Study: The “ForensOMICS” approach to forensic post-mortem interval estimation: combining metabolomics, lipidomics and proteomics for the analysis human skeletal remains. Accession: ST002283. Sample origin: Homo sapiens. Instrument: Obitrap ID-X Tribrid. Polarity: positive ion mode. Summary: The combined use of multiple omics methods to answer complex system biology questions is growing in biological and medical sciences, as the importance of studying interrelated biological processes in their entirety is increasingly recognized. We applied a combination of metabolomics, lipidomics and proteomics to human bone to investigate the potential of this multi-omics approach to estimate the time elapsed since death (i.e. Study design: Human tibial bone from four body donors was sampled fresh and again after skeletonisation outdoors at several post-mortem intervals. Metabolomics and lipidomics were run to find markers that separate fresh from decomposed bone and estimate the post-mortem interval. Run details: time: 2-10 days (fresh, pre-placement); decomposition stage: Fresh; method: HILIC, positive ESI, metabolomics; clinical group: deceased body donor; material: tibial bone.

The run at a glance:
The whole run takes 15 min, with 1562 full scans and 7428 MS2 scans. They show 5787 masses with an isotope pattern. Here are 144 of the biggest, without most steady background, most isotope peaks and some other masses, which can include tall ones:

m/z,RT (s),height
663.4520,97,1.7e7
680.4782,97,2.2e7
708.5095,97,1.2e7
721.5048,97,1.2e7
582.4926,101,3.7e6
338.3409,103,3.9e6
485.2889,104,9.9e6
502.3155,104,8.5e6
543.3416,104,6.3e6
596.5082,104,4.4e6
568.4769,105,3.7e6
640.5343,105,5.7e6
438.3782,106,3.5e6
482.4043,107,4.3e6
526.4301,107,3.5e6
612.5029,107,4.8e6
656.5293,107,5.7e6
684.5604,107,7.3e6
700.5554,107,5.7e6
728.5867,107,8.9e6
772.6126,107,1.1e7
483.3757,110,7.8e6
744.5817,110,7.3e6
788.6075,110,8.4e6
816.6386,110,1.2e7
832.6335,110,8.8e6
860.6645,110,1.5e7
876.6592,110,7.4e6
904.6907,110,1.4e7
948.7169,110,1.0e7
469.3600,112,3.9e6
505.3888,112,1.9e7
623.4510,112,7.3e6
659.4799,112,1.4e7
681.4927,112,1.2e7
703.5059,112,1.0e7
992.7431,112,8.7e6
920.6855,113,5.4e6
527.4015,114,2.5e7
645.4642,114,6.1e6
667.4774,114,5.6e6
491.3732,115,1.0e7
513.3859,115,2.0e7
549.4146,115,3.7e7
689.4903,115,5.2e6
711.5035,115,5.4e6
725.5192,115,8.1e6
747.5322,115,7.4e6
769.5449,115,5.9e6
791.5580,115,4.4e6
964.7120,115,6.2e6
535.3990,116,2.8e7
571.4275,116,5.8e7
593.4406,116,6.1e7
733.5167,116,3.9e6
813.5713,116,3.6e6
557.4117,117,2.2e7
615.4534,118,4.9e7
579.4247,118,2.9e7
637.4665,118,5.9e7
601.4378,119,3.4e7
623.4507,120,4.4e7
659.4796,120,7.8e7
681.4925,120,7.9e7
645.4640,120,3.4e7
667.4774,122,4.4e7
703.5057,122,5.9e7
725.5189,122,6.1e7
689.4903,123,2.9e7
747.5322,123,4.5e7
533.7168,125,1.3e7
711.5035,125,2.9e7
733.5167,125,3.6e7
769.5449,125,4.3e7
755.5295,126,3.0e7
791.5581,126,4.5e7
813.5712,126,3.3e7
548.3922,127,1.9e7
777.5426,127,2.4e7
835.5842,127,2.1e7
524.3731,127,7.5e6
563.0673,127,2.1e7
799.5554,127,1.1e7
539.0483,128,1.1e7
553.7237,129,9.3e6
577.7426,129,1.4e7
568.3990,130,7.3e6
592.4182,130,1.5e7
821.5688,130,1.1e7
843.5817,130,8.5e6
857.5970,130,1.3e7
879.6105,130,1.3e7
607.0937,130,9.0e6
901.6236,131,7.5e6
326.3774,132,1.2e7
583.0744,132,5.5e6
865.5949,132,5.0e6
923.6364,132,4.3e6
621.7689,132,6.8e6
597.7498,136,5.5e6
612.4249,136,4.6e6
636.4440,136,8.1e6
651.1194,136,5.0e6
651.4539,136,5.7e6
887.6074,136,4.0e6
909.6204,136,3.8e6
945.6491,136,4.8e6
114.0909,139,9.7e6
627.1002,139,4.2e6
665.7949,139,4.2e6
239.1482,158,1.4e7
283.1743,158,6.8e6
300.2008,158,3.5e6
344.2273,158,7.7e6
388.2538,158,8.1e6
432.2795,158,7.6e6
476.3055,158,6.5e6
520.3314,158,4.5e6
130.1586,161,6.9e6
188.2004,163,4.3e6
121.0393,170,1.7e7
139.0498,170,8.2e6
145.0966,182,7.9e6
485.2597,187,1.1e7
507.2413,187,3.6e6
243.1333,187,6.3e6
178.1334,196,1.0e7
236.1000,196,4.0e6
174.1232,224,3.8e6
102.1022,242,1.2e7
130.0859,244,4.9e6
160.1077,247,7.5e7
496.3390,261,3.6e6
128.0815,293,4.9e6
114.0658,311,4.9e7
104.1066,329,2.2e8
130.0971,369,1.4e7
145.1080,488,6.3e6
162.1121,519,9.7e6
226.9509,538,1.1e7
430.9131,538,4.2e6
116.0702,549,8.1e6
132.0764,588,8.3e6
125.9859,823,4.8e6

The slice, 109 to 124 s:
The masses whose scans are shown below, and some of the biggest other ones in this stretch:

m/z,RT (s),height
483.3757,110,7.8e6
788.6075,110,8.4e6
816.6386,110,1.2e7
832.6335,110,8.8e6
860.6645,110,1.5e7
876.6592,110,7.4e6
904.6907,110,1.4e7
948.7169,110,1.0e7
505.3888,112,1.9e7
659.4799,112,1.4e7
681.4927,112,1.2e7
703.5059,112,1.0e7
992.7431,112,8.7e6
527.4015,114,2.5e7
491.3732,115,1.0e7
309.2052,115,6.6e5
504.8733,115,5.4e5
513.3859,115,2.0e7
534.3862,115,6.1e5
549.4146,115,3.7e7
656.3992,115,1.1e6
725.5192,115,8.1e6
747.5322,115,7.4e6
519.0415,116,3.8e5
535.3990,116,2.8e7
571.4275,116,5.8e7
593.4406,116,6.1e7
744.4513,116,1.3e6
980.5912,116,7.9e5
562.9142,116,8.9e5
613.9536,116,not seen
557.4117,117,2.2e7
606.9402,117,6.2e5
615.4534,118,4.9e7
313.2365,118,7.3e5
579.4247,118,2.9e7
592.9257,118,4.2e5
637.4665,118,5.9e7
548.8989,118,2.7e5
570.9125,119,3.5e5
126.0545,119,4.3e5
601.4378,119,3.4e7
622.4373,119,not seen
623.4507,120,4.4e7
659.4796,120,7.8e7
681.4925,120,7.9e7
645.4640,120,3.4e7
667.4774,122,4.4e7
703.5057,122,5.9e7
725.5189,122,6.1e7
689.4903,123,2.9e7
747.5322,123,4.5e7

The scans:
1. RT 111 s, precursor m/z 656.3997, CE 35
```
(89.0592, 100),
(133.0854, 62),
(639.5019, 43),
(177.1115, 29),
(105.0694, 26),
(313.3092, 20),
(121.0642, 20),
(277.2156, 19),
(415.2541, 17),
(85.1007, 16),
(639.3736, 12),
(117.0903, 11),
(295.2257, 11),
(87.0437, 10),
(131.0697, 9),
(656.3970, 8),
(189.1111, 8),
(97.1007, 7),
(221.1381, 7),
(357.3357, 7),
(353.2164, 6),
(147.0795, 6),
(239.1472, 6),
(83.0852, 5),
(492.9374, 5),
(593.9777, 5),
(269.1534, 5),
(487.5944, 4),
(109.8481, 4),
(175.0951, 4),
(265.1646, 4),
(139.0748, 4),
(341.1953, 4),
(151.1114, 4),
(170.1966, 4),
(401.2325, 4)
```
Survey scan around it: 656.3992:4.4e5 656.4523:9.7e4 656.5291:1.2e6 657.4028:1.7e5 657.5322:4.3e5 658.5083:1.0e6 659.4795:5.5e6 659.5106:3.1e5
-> Ion C34H58NO11+, likely [M+NH4]+ of C34H54O11; structure open. A better scan would help confirm this. (p = 0.91) The spectrum may be mixed.
Structure candidates for C34H54O11 [M+NH4]+, most likely first: CC(c1ccccc1)c1ccc(OCCOCCOCCOCCOCCOCCOCCOCCOCCOCCO)cc1 (in silico), p=0.07; CC(c1ccccc1)c1ccccc1OCCOCCOCCOCCOCCOCCOCCOCCOCCOCCO (in silico), p=0.03; not listed, p=0.90
Fragment ions: 83.0852: C6H11+; 85.1007: C6H13+; 87.0437: C4H7O2+; 89.0592: C4H9O2+; 97.1007: C7H13+; 105.0694: C8H9+; 117.0903: C6H13O2+; 121.0642: C8H9O+; 131.0697: C6H11O3+; 133.0854: C6H13O3+; 139.0748: C8H11O2+; 147.0795: C10H11O+; 175.0951: C8H15O4+; 177.1115: C8H17O4+; 189.1111: C9H17O4+; 221.1381: C10H21O5+; 239.1472: C10H23O6+; 269.1534: C18H21O2+; 277.2156: C18H29O2+; 295.2257: C18H31O3+; 313.3092: C20H41O2+; 353.2164: C16H33O8+; 357.3357: C22H45O3+; 415.2541: C21H37NO7+•; 656.3970: C34H58NO11+ (precursor)

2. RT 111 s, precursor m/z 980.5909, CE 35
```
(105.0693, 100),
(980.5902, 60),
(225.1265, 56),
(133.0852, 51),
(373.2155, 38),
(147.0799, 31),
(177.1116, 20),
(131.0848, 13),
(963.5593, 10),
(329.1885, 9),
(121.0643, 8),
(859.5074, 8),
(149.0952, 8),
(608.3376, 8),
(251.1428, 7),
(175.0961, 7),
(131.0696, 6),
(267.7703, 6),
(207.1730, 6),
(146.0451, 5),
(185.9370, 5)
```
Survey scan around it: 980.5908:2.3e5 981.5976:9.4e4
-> Formula: undetermined. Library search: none.

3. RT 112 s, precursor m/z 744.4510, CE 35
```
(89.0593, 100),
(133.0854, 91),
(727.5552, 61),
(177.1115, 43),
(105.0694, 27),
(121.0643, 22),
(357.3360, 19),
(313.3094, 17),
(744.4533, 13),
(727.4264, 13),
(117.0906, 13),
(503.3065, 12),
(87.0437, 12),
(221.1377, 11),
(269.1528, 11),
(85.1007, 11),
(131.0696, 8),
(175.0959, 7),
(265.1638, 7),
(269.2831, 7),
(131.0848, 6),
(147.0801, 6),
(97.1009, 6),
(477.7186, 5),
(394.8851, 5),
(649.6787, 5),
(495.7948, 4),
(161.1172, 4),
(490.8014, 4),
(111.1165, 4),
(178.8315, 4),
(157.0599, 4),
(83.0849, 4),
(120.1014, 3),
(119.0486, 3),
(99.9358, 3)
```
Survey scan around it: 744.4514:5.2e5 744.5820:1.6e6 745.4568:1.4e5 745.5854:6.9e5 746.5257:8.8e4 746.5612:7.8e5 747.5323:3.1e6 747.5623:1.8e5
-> Ion C38H66NO13+, likely [M+NH4]+ of C38H62O13; structure open. A better scan would help confirm this. (p = 0.83) The spectrum may be mixed.
Structure candidates for C38H62O13 [M+NH4]+, most likely first: CC(c1ccccc1)c1ccc(OCCOCCOCCOCCOCCOCCOCCOCCOCCOCCOCCOCCO)cc1 (in silico), p=0.10; OCCOCCOCCOCCOCCOCCOCCOCCOCCOCCOCCOCCOc1ccc(CCc2ccccc2)cc1 (in silico), p=0.04; not listed, p=0.86
Fragment ions: 85.1007: C6H13+; 87.0437: C4H7O2+; 89.0593: C4H9O2+; 97.1009: C7H13+; 105.0694: C8H9+; 111.1165: C8H15+; 117.0906: C6H13O2+; 121.0643: C8H9O+; 131.0696: C6H11O3+; 131.0848: C10H11+; 133.0854: C6H13O3+; 147.0801: C10H11O+; 161.1172: C8H17O3+; 175.0959: C8H15O4+; 177.1115: C8H17O4+; 221.1377: C10H21O5+; 265.1638: C12H25O6+; 269.1528: C18H21O2+; 269.2831: C18H37O+; 313.3094: C20H41O2+; 503.3065: C25H45NO9+•; 744.4533: C38H66NO13+ (precursor)

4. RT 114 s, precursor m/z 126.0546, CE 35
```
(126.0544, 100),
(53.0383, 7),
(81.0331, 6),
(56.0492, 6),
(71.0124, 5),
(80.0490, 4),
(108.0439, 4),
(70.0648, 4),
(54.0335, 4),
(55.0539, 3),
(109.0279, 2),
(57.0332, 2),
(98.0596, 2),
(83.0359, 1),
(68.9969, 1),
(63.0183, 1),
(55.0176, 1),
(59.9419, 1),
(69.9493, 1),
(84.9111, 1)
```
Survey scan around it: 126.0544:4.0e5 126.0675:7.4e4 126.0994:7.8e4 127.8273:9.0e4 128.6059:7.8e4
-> Ion C6H8NO2+, likely [M+H]+ of C6H7NO2; structure open. (p = 0.99).
Structure candidates for C6H7NO2 [M+H]+, most likely first: 2-methyl-4H-1,4-oxazepin-5-one, CC1=CNC(=O)C=CO1, p=0.06; Cc1occc(=O)c1N (in silico), p=0.04; Cc1c(N)occc1=O (in silico), p=0.03; not listed, p=0.87
Fragment ions: 53.0383: C4H5+ loss of C2H3NO2; 54.0335: C3H4N+ loss of C3H4O2; 55.0176: C3H3O+ loss of C3H5NO; 55.0539: C4H7+ loss of C2HNO2; 56.0492: C3H6N+ loss of C3H2O2; 57.0332: C3H5O+ loss of C3H3NO; 68.9969: C3HO2+ loss of C3H7N; 70.0648: C4H8N+ loss of C2O2; 71.0124: C3H3O2+ loss of C3H5N; 80.0490: C5H6N+ loss of CH2O2; 81.0331: C5H5O+ loss of CH3NO; 98.0596: C5H8NO+ loss of CO; 108.0439: C6H6NO+ loss of H2O; 109.0279: C6H5O2+ loss of NH3; 126.0544: C6H8NO2+ (precursor)

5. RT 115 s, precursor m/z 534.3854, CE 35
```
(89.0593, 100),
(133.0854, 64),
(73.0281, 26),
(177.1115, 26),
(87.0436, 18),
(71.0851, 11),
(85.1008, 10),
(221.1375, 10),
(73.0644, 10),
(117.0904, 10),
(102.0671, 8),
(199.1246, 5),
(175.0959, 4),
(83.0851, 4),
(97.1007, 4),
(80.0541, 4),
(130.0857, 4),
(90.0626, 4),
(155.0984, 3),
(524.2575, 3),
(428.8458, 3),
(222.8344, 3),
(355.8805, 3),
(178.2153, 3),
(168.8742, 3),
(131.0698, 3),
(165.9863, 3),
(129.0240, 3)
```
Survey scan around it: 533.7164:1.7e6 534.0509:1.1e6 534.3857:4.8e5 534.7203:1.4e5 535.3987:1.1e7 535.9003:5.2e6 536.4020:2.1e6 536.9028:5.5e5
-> Formula: undetermined. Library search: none. The spectrum may be mixed.

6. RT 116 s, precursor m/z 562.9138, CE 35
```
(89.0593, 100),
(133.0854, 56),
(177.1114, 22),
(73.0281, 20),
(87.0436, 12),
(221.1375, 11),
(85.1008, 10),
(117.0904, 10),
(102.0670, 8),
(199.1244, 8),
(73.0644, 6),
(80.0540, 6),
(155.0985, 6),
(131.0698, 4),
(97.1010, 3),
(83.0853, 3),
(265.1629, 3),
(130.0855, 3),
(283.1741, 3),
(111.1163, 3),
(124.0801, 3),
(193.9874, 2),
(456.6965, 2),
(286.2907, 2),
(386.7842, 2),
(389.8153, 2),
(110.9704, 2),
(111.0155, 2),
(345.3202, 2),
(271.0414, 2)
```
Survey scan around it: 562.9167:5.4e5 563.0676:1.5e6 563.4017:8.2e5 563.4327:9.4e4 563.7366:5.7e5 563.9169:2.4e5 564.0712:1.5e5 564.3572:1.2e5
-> Formula: undetermined. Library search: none. The spectrum may be mixed.

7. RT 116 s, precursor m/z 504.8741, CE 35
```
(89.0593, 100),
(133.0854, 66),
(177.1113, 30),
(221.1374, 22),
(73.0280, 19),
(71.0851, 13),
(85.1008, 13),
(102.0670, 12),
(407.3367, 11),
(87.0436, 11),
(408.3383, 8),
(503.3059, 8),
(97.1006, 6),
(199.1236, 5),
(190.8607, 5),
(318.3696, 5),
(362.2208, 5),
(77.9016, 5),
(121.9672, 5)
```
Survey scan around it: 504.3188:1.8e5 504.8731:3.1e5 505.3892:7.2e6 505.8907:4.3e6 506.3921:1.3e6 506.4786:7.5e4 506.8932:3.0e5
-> Formula: undetermined. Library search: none. The spectrum may be mixed.

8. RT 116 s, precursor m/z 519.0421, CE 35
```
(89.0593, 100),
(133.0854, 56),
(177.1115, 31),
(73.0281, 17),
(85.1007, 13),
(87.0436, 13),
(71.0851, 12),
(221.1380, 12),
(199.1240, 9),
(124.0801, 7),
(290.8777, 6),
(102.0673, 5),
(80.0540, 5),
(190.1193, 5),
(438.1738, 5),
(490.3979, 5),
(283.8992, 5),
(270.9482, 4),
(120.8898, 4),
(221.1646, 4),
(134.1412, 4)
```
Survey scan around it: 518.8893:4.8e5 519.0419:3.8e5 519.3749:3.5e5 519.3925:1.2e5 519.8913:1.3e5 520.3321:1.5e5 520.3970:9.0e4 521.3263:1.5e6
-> Formula: undetermined. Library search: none. The spectrum may be mixed.

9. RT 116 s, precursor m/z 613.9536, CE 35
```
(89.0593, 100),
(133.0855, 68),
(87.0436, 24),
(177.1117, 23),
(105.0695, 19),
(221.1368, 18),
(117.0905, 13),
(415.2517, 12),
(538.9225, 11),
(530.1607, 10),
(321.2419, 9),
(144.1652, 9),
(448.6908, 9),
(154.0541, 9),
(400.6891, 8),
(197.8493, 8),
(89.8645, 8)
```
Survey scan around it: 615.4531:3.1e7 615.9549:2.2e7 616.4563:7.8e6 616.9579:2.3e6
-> Ranked ion formulas (unconfirmed): C12H19KNO21P2+ 0.09. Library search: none.

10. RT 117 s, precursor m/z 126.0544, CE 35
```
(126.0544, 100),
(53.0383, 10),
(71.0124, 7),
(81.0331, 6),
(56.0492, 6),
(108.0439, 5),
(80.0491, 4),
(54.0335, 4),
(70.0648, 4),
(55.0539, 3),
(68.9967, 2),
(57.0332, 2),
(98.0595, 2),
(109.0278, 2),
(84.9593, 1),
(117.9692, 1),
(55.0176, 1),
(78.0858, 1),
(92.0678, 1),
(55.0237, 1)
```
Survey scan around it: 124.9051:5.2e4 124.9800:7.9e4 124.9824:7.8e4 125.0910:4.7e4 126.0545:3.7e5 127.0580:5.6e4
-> Ion C6H8NO2+, likely [M+H]+ of C6H7NO2; structure open. (p = 0.99).
Structure candidates for C6H7NO2 [M+H]+, most likely first: 2-methyl-4H-1,4-oxazepin-5-one, CC1=CNC(=O)C=CO1, p=0.06; Cc1occc(=O)c1N (in silico), p=0.04; Cc1c(N)occc1=O (in silico), p=0.03; not listed, p=0.87
Fragment ions: 53.0383: C4H5+ loss of C2H3NO2; 54.0335: C3H4N+ loss of C3H4O2; 55.0176: C3H3O+ loss of C3H5NO; 55.0539: C4H7+ loss of C2HNO2; 56.0492: C3H6N+ loss of C3H2O2; 57.0332: C3H5O+ loss of C3H3NO; 68.9967: C3HO2+ loss of C3H7N; 70.0648: C4H8N+ loss of C2O2; 71.0124: C3H3O2+ loss of C3H5N; 80.0491: C5H6N+ loss of CH2O2; 81.0331: C5H5O+ loss of CH3NO; 98.0595: C5H8NO+ loss of CO; 108.0439: C6H6NO+ loss of H2O; 109.0278: C6H5O2+ loss of NH3; 126.0544: C6H8NO2+ (precursor)

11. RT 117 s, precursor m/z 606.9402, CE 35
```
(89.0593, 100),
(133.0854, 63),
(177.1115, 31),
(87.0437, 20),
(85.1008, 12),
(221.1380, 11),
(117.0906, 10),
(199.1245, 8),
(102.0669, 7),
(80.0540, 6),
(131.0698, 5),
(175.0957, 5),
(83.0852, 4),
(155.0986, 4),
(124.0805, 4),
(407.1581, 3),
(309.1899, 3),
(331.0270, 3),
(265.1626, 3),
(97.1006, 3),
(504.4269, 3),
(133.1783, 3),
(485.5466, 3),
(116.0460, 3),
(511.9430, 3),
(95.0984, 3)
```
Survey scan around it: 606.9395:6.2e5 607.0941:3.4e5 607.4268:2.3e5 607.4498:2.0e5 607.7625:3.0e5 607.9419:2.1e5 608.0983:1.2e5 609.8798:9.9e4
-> Formula: undetermined. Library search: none. The spectrum may be mixed.

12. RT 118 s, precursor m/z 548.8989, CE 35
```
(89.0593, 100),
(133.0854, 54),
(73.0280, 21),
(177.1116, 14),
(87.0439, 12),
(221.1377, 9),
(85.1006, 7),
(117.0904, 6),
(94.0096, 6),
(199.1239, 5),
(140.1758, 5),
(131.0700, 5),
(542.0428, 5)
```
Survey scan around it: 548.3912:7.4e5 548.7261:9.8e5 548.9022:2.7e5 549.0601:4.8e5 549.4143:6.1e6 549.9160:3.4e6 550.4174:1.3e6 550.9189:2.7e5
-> Formula: undetermined. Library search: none. The spectrum may be mixed.

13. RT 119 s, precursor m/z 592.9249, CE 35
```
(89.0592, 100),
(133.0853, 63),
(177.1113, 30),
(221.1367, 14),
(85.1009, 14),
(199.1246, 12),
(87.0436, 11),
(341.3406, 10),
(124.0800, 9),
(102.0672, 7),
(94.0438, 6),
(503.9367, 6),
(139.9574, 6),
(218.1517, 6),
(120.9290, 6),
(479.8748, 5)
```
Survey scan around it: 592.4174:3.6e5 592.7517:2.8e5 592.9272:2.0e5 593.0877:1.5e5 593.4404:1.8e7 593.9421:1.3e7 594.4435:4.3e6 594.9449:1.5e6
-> Formula: undetermined. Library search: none. The spectrum may be mixed.

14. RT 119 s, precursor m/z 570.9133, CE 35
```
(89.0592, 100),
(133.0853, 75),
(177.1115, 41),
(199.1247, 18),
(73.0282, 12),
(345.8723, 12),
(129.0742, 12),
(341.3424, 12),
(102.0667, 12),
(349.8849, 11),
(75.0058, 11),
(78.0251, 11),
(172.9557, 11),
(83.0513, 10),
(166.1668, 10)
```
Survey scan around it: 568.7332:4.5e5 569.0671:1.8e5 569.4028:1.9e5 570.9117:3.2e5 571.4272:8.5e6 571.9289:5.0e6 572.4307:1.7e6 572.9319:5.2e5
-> Formula: undetermined. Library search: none. The spectrum may be mixed.

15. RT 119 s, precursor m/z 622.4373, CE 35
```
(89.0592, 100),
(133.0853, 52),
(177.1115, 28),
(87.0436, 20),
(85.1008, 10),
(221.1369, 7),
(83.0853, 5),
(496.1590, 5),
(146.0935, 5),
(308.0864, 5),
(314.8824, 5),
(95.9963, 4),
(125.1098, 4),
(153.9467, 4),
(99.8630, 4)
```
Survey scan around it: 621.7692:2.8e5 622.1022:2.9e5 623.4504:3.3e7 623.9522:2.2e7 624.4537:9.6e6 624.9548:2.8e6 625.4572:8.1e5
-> Formula: undetermined. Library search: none.

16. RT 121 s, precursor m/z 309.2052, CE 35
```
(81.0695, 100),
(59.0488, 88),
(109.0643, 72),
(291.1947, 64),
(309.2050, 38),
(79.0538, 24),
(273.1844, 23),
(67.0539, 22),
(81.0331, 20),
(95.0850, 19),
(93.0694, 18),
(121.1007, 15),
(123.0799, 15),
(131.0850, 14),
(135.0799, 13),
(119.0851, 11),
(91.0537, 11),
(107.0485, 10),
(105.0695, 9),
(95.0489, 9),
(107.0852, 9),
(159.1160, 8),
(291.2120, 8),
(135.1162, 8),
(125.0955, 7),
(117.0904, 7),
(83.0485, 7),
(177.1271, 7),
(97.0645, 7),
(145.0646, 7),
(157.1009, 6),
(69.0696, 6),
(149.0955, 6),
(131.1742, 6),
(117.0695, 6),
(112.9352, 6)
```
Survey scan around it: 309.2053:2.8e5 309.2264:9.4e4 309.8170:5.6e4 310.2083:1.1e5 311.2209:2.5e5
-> Ion formula C18H29O4+; adduct and structure open. (p = 1.00).
Fragment ions: 59.0488: C3H7O+; 67.0539: C5H7+; 69.0696: C5H9+; 79.0538: C6H7+; 81.0331: C5H5O+; 81.0695: C6H9+; 83.0485: C5H7O+; 91.0537: C7H7+; 93.0694: C7H9+; 95.0489: C6H7O+; 95.0850: C7H11+; 97.0645: C6H9O+; 105.0695: C8H9+; 107.0485: C7H7O+; 107.0852: C8H11+; 109.0643: C7H9O+; 117.0695: C9H9+; 117.0904: C6H13O2+; 119.0851: C9H11+; 121.1007: C9H13+; 123.0799: C8H11O+; 125.0955: C8H13O+; 131.0850: C10H11+; 135.0799: C9H11O+; 135.1162: C10H15+; 145.0646: C10H9O+; 149.0955: C10H13O+; 157.1009: C12H13+; 159.1160: C12H15+; 177.1271: C12H17O+; 273.1844: C18H25O2+ loss of 2 H2O; 291.1947: C18H27O3+ loss of H2O; 309.2050: C18H29O4+ (precursor)

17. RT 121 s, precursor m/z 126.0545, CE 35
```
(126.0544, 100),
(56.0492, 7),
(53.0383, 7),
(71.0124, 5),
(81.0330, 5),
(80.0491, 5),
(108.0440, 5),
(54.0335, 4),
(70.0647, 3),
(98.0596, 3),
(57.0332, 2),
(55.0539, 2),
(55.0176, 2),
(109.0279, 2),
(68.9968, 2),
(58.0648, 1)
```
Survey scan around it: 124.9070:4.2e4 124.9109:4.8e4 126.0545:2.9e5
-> Ion C6H8NO2+, likely [M+H]+ of C6H7NO2; structure open. (p = 0.99).
Structure candidates for C6H7NO2 [M+H]+, most likely first: 2-methyl-4H-1,4-oxazepin-5-one, CC1=CNC(=O)C=CO1, p=0.06; Cc1occc(=O)c1N (in silico), p=0.04; Cc1c(N)occc1=O (in silico), p=0.03; not listed, p=0.87
Fragment ions: 53.0383: C4H5+ loss of C2H3NO2; 54.0335: C3H4N+ loss of C3H4O2; 55.0176: C3H3O+ loss of C3H5NO; 55.0539: C4H7+ loss of C2HNO2; 56.0492: C3H6N+ loss of C3H2O2; 57.0332: C3H5O+ loss of C3H3NO; 68.9968: C3HO2+ loss of C3H7N; 70.0647: C4H8N+ loss of C2O2; 71.0124: C3H3O2+ loss of C3H5N; 80.0491: C5H6N+ loss of CH2O2; 81.0330: C5H5O+ loss of CH3NO; 98.0596: C5H8NO+ loss of CO; 108.0440: C6H6NO+ loss of H2O; 109.0279: C6H5O2+ loss of NH3; 126.0544: C6H8NO2+ (precursor)

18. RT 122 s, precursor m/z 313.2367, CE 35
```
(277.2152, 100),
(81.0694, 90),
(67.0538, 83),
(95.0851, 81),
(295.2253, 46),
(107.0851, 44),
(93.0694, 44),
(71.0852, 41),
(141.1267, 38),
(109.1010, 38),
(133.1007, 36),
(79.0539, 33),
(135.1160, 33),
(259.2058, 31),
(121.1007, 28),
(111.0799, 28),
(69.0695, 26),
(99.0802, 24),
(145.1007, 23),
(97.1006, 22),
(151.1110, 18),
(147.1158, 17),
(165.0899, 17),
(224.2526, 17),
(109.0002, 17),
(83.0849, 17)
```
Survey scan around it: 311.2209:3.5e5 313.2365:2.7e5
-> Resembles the [M+H-H2O]+ spectrum of FA 18:2;O3 (m/z 311.2217); the precursor differs by +H2. Ion formula C18H33O4+. Treat the relationship as a lead only.
Fragment ions: 67.0538: C5H7+; 69.0695: C5H9+; 71.0852: C5H11+; 79.0539: C6H7+; 81.0694: C6H9+; 83.0849: C6H11+; 93.0694: C7H9+; 95.0851: C7H11+; 97.1006: C7H13+; 99.0802: C6H11O+; 107.0851: C8H11+; 109.1010: C8H13+; 111.0799: C7H11O+; 121.1007: C9H13+; 133.1007: C10H13+; 135.1160: C10H15+; 145.1007: C11H13+; 147.1158: C11H15+; 151.1110: C10H15O+; 277.2152: C18H29O2+ loss of 2 H2O; 295.2253: C18H31O3+ loss of H2O

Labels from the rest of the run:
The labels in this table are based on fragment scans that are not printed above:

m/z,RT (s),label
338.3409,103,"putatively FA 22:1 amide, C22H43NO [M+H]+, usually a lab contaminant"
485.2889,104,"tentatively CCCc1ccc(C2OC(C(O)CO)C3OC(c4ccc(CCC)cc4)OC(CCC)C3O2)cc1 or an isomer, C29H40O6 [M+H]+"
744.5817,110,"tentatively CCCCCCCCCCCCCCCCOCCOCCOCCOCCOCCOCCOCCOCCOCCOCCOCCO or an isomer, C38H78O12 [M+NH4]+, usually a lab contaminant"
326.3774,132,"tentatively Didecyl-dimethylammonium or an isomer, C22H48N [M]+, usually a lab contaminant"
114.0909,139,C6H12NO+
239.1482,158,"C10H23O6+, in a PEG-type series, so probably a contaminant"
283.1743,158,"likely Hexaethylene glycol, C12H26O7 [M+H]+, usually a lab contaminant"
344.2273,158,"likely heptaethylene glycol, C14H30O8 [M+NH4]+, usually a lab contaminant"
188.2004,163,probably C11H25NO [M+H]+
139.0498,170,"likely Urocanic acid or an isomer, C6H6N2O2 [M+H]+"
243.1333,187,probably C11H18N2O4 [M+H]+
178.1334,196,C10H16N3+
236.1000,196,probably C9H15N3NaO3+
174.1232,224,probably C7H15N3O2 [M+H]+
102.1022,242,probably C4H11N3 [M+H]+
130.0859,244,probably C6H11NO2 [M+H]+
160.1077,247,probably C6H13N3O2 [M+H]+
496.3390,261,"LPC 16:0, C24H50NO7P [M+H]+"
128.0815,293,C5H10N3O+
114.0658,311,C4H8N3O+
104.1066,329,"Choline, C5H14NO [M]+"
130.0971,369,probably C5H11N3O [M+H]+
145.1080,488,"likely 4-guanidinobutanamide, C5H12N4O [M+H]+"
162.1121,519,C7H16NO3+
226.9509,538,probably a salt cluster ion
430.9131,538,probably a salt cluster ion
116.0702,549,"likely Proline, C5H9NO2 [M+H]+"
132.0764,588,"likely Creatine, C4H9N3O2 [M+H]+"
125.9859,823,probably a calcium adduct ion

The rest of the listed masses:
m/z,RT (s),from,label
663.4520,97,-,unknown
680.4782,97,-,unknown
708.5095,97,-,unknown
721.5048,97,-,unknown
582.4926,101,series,"probably a PEG-type polymer or detergent, one of a series with steps of C2H4O"
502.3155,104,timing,probably [M+NH4]+ of the molecule that gives 485.2889 (C29H40O6)
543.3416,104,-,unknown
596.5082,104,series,"probably a PEG-type polymer or detergent, one of a series with steps of C2H4O"
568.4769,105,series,"probably a PEG-type polymer or detergent, one of a series with steps of C2H4O"
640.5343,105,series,"probably a PEG-type polymer or detergent, one of a series with steps of C2H4O"
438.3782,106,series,"probably a PEG-type polymer or detergent, one of a series with steps of C2H4O"
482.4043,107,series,"probably a PEG-type polymer or detergent, one of a series with steps of C2H4O"
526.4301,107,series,"probably a PEG-type polymer or detergent, one of a series with steps of C2H4O"
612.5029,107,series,"probably a PEG-type polymer or detergent, one of a series with steps of C2H4O"
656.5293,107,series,"probably a PEG-type polymer or detergent, one of a series with steps of C2H4O"
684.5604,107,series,"probably a PEG-type polymer or detergent, one of a series with steps of C2H4O"
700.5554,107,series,"probably a PEG-type polymer or detergent, one of a series with steps of C2H4O"
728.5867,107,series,"probably a PEG-type polymer or detergent, one of a series with steps of C2H4O"
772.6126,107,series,"probably a PEG-type polymer or detergent, one of a series with steps of C2H4O"
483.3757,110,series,"probably a PEG-type polymer or detergent, one of a series with steps of C2H4O"
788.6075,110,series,"probably a PEG-type polymer or detergent, one of a series with steps of C2H4O"
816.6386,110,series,"probably a PEG-type polymer or detergent, one of a series with steps of C2H4O"
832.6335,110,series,"probably a PEG-type polymer or detergent, one of a series with steps of C2H4O"
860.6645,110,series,"probably a PEG-type polymer or detergent, one of a series with steps of C2H4O"
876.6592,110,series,"probably a PEG-type polymer or detergent, one of a series with steps of C2H4O"
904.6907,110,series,"probably a PEG-type polymer or detergent, one of a series with steps of C2H4O"
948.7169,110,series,"probably a PEG-type polymer or detergent, one of a series with steps of C2H4O"
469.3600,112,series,"probably a PEG-type polymer or detergent, one of a series with steps of C2H4O"
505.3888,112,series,"probably a PEG-type polymer or detergent, one of a series with steps of C2H4O"
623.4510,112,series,"probably a PEG-type polymer or detergent, one of a series with steps of C2H4O"
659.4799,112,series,"probably a PEG-type polymer or detergent, one of a series with steps of C2H4O"
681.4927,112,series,"probably a PEG-type polymer or detergent, one of a series with steps of C2H4O"
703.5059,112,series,"probably a PEG-type polymer or detergent, one of a series with steps of C2H4O"
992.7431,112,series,"probably a PEG-type polymer or detergent, one of a series with steps of C2H4O"
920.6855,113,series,"probably a PEG-type polymer or detergent, one of a series with steps of C2H4O"
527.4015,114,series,"probably a PEG-type polymer or detergent, one of a series with steps of C2H4O"
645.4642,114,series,"probably a PEG-type polymer or detergent, one of a series with steps of C2H4O"
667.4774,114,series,"probably a PEG-type polymer or detergent, one of a series with steps of C2H4O"
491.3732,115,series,"probably a PEG-type polymer or detergent, one of a series with steps of C2H4O"
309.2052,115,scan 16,C18H29O4+
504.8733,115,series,"probably a PEG-type polymer or detergent, one of a series with steps of C2H4O"
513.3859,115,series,"probably a PEG-type polymer or detergent, one of a series with steps of C2H4O"
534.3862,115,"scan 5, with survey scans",probably an isotope peak of 533.7167
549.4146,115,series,"probably a PEG-type polymer or detergent, one of a series with steps of C2H4O"
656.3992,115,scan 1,"probably C34H54O11 [M+NH4]+ (the spectrum may be mixed), in a PEG-type series, so probably a contaminant"
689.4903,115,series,"probably a PEG-type polymer or detergent, one of a series with steps of C2H4O"
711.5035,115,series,"probably a PEG-type polymer or detergent, one of a series with steps of C2H4O"
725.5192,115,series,"probably a PEG-type polymer or detergent, one of a series with steps of C2H4O"
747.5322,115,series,"probably a PEG-type polymer or detergent, one of a series with steps of C2H4O"
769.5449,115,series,"probably a PEG-type polymer or detergent, one of a series with steps of C2H4O"
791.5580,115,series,"probably a PEG-type polymer or detergent, one of a series with steps of C2H4O"
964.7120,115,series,"probably a PEG-type polymer or detergent, one of a series with steps of C2H4O"
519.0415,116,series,"probably a PEG-type polymer or detergent, one of a series with steps of C2H4O"
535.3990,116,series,"probably a PEG-type polymer or detergent, one of a series with steps of C2H4O"
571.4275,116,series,"probably a PEG-type polymer or detergent, one of a series with steps of C2H4O"
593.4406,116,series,"probably a PEG-type polymer or detergent, one of a series with steps of C2H4O"
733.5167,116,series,"probably a PEG-type polymer or detergent, one of a series with steps of C2H4O"
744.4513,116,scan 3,"probably C38H62O13 [M+NH4]+ (the spectrum may be mixed), in a PEG-type series, so probably a contaminant"
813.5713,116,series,"probably a PEG-type polymer or detergent, one of a series with steps of C2H4O"
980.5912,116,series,"probably a PEG-type polymer or detergent, one of a series with steps of C2H4O"
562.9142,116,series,"probably a PEG-type polymer or detergent, one of a series with steps of C2H4O"
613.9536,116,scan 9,unknown
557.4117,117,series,"probably a PEG-type polymer or detergent, one of a series with steps of C2H4O"
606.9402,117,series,"probably a PEG-type polymer or detergent, one of a series with steps of C2H4O"
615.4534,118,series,"probably a PEG-type polymer or detergent, one of a series with steps of C2H4O"
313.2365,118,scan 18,C18H33O4+
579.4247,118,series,"probably a PEG-type polymer or detergent, one of a series with steps of C2H4O"
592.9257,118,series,"probably a PEG-type polymer or detergent, one of a series with steps of C2H4O"
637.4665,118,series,"probably a PEG-type polymer or detergent, one of a series with steps of C2H4O"
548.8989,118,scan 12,unknown
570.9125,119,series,"probably a PEG-type polymer or detergent, one of a series with steps of C2H4O"
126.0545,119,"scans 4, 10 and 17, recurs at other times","probably C6H7NO2 [M+H]+ (perhaps background, or a peak's tail)"
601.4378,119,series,"probably a PEG-type polymer or detergent, one of a series with steps of C2H4O"
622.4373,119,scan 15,unknown
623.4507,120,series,"probably a PEG-type polymer or detergent, one of a series with steps of C2H4O"
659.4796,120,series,"probably a PEG-type polymer or detergent, one of a series with steps of C2H4O"
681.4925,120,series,"probably a PEG-type polymer or detergent, one of a series with steps of C2H4O"
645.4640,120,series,"probably a PEG-type polymer or detergent, one of a series with steps of C2H4O"
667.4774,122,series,"probably a PEG-type polymer or detergent, one of a series with steps of C2H4O"
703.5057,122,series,"probably a PEG-type polymer or detergent, one of a series with steps of C2H4O"
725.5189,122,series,"probably a PEG-type polymer or detergent, one of a series with steps of C2H4O"
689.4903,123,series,"probably a PEG-type polymer or detergent, one of a series with steps of C2H4O"
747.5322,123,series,"probably a PEG-type polymer or detergent, one of a series with steps of C2H4O"
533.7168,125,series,"probably a PEG-type polymer or detergent, one of a series with steps of C2H4O"
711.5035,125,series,"probably a PEG-type polymer or detergent, one of a series with steps of C2H4O"
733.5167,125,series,"probably a PEG-type polymer or detergent, one of a series with steps of C2H4O"
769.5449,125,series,"probably a PEG-type polymer or detergent, one of a series with steps of C2H4O"
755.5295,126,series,"probably a PEG-type polymer or detergent, one of a series with steps of C2H4O"
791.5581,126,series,"probably a PEG-type polymer or detergent, one of a series with steps of C2H4O"
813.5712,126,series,"probably a PEG-type polymer or detergent, one of a series with steps of C2H4O"
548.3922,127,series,"probably a PEG-type polymer or detergent, one of a series with steps of C2H4O"
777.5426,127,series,"probably a PEG-type polymer or detergent, one of a series with steps of C2H4O"
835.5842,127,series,"probably a PEG-type polymer or detergent, one of a series with steps of C2H4O"
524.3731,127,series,"probably a PEG-type polymer or detergent, one of a series with steps of C2H4O"
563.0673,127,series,"probably a PEG-type polymer or detergent, one of a series with steps of C2H4O"
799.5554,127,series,"probably a PEG-type polymer or detergent, one of a series with steps of C2H4O"
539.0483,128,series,"probably a PEG-type polymer or detergent, one of a series with steps of C2H4O"
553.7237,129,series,"probably a PEG-type polymer or detergent, one of a series with steps of C2H4O"
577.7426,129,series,"probably a PEG-type polymer or detergent, one of a series with steps of C2H4O"
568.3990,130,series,"probably a PEG-type polymer or detergent, one of a series with steps of C2H4O"
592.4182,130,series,"probably a PEG-type polymer or detergent, one of a series with steps of C2H4O"
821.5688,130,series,"probably a PEG-type polymer or detergent, one of a series with steps of C2H4O"
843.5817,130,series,"probably a PEG-type polymer or detergent, one of a series with steps of C2H4O"
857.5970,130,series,"probably a PEG-type polymer or detergent, one of a series with steps of C2H4O"
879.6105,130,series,"probably a PEG-type polymer or detergent, one of a series with steps of C2H4O"
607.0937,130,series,"probably a PEG-type polymer or detergent, one of a series with steps of C2H4O"
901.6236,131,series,"probably a PEG-type polymer or detergent, one of a series with steps of C2H4O"
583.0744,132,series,"probably a PEG-type polymer or detergent, one of a series with steps of C2H4O"
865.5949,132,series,"probably a PEG-type polymer or detergent, one of a series with steps of C2H4O"
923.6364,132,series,"probably a PEG-type polymer or detergent, one of a series with steps of C2H4O"
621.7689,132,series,"probably a PEG-type polymer or detergent, one of a series with steps of C2H4O"
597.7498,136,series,"probably a PEG-type polymer or detergent, one of a series with steps of C2H4O"
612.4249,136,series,"probably a PEG-type polymer or detergent, one of a series with steps of C2H4O"
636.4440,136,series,"probably a PEG-type polymer or detergent, one of a series with steps of C2H4O"
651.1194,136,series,"probably a PEG-type polymer or detergent, one of a series with steps of C2H4O"
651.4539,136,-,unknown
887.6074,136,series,"probably a PEG-type polymer or detergent, one of a series with steps of C2H4O"
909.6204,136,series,"probably a PEG-type polymer or detergent, one of a series with steps of C2H4O"
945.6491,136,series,"probably a PEG-type polymer or detergent, one of a series with steps of C2H4O"
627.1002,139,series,"probably a PEG-type polymer or detergent, one of a series with steps of C2H4O"
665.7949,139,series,"probably a PEG-type polymer or detergent, one of a series with steps of C2H4O"
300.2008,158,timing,"probably [M+NH4]+ of the molecule that gives 283.1743 (likely Hexaethylene glycol), usually a lab contaminant"
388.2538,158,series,"probably a PEG-type polymer or detergent, one of a series with steps of C2H4O"
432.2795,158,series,"probably a PEG-type polymer or detergent, one of a series with steps of C2H4O"
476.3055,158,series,"probably a PEG-type polymer or detergent, one of a series with steps of C2H4O"
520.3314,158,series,"probably a PEG-type polymer or detergent, one of a series with steps of C2H4O"
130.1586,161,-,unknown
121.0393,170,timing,probably [M+H-H2O]+ of the molecule that gives 139.0498 (likely Urocanic acid or an isomer)
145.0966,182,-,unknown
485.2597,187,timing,probably [2M+H]+ of the molecule that gives 243.1333 (C11H18N2O4)
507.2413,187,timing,probably [2M+Na]+ of the molecule that gives 243.1333 (C11H18N2O4)

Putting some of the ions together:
- At 104 s, 2 masses probably come from one molecule, tentatively CCCc1ccc(C2OC(C(O)CO)C3OC(c4ccc(CCC)cc4)OC(CCC)C3O2)cc1 or an isomer (C29H40O6): 485.2889 [M+H]+ and 502.3155 [M+NH4]+.
- At 158 s, 2 masses probably come from one molecule, likely Hexaethylene glycol (C12H26O7), usually a lab contaminant: 283.1743 [M+H]+ and 300.2008 [M+NH4]+.
- At 170 s, 2 masses probably come from one molecule, likely Urocanic acid or an isomer (C6H6N2O2): 139.0498 [M+H]+ and 121.0393 [M+H-H2O]+.
- At 187 s, 3 masses probably come from one molecule, C11H18N2O4: 243.1333 [M+H]+, 485.2597 [2M+H]+ and 507.2413 [2M+Na]+.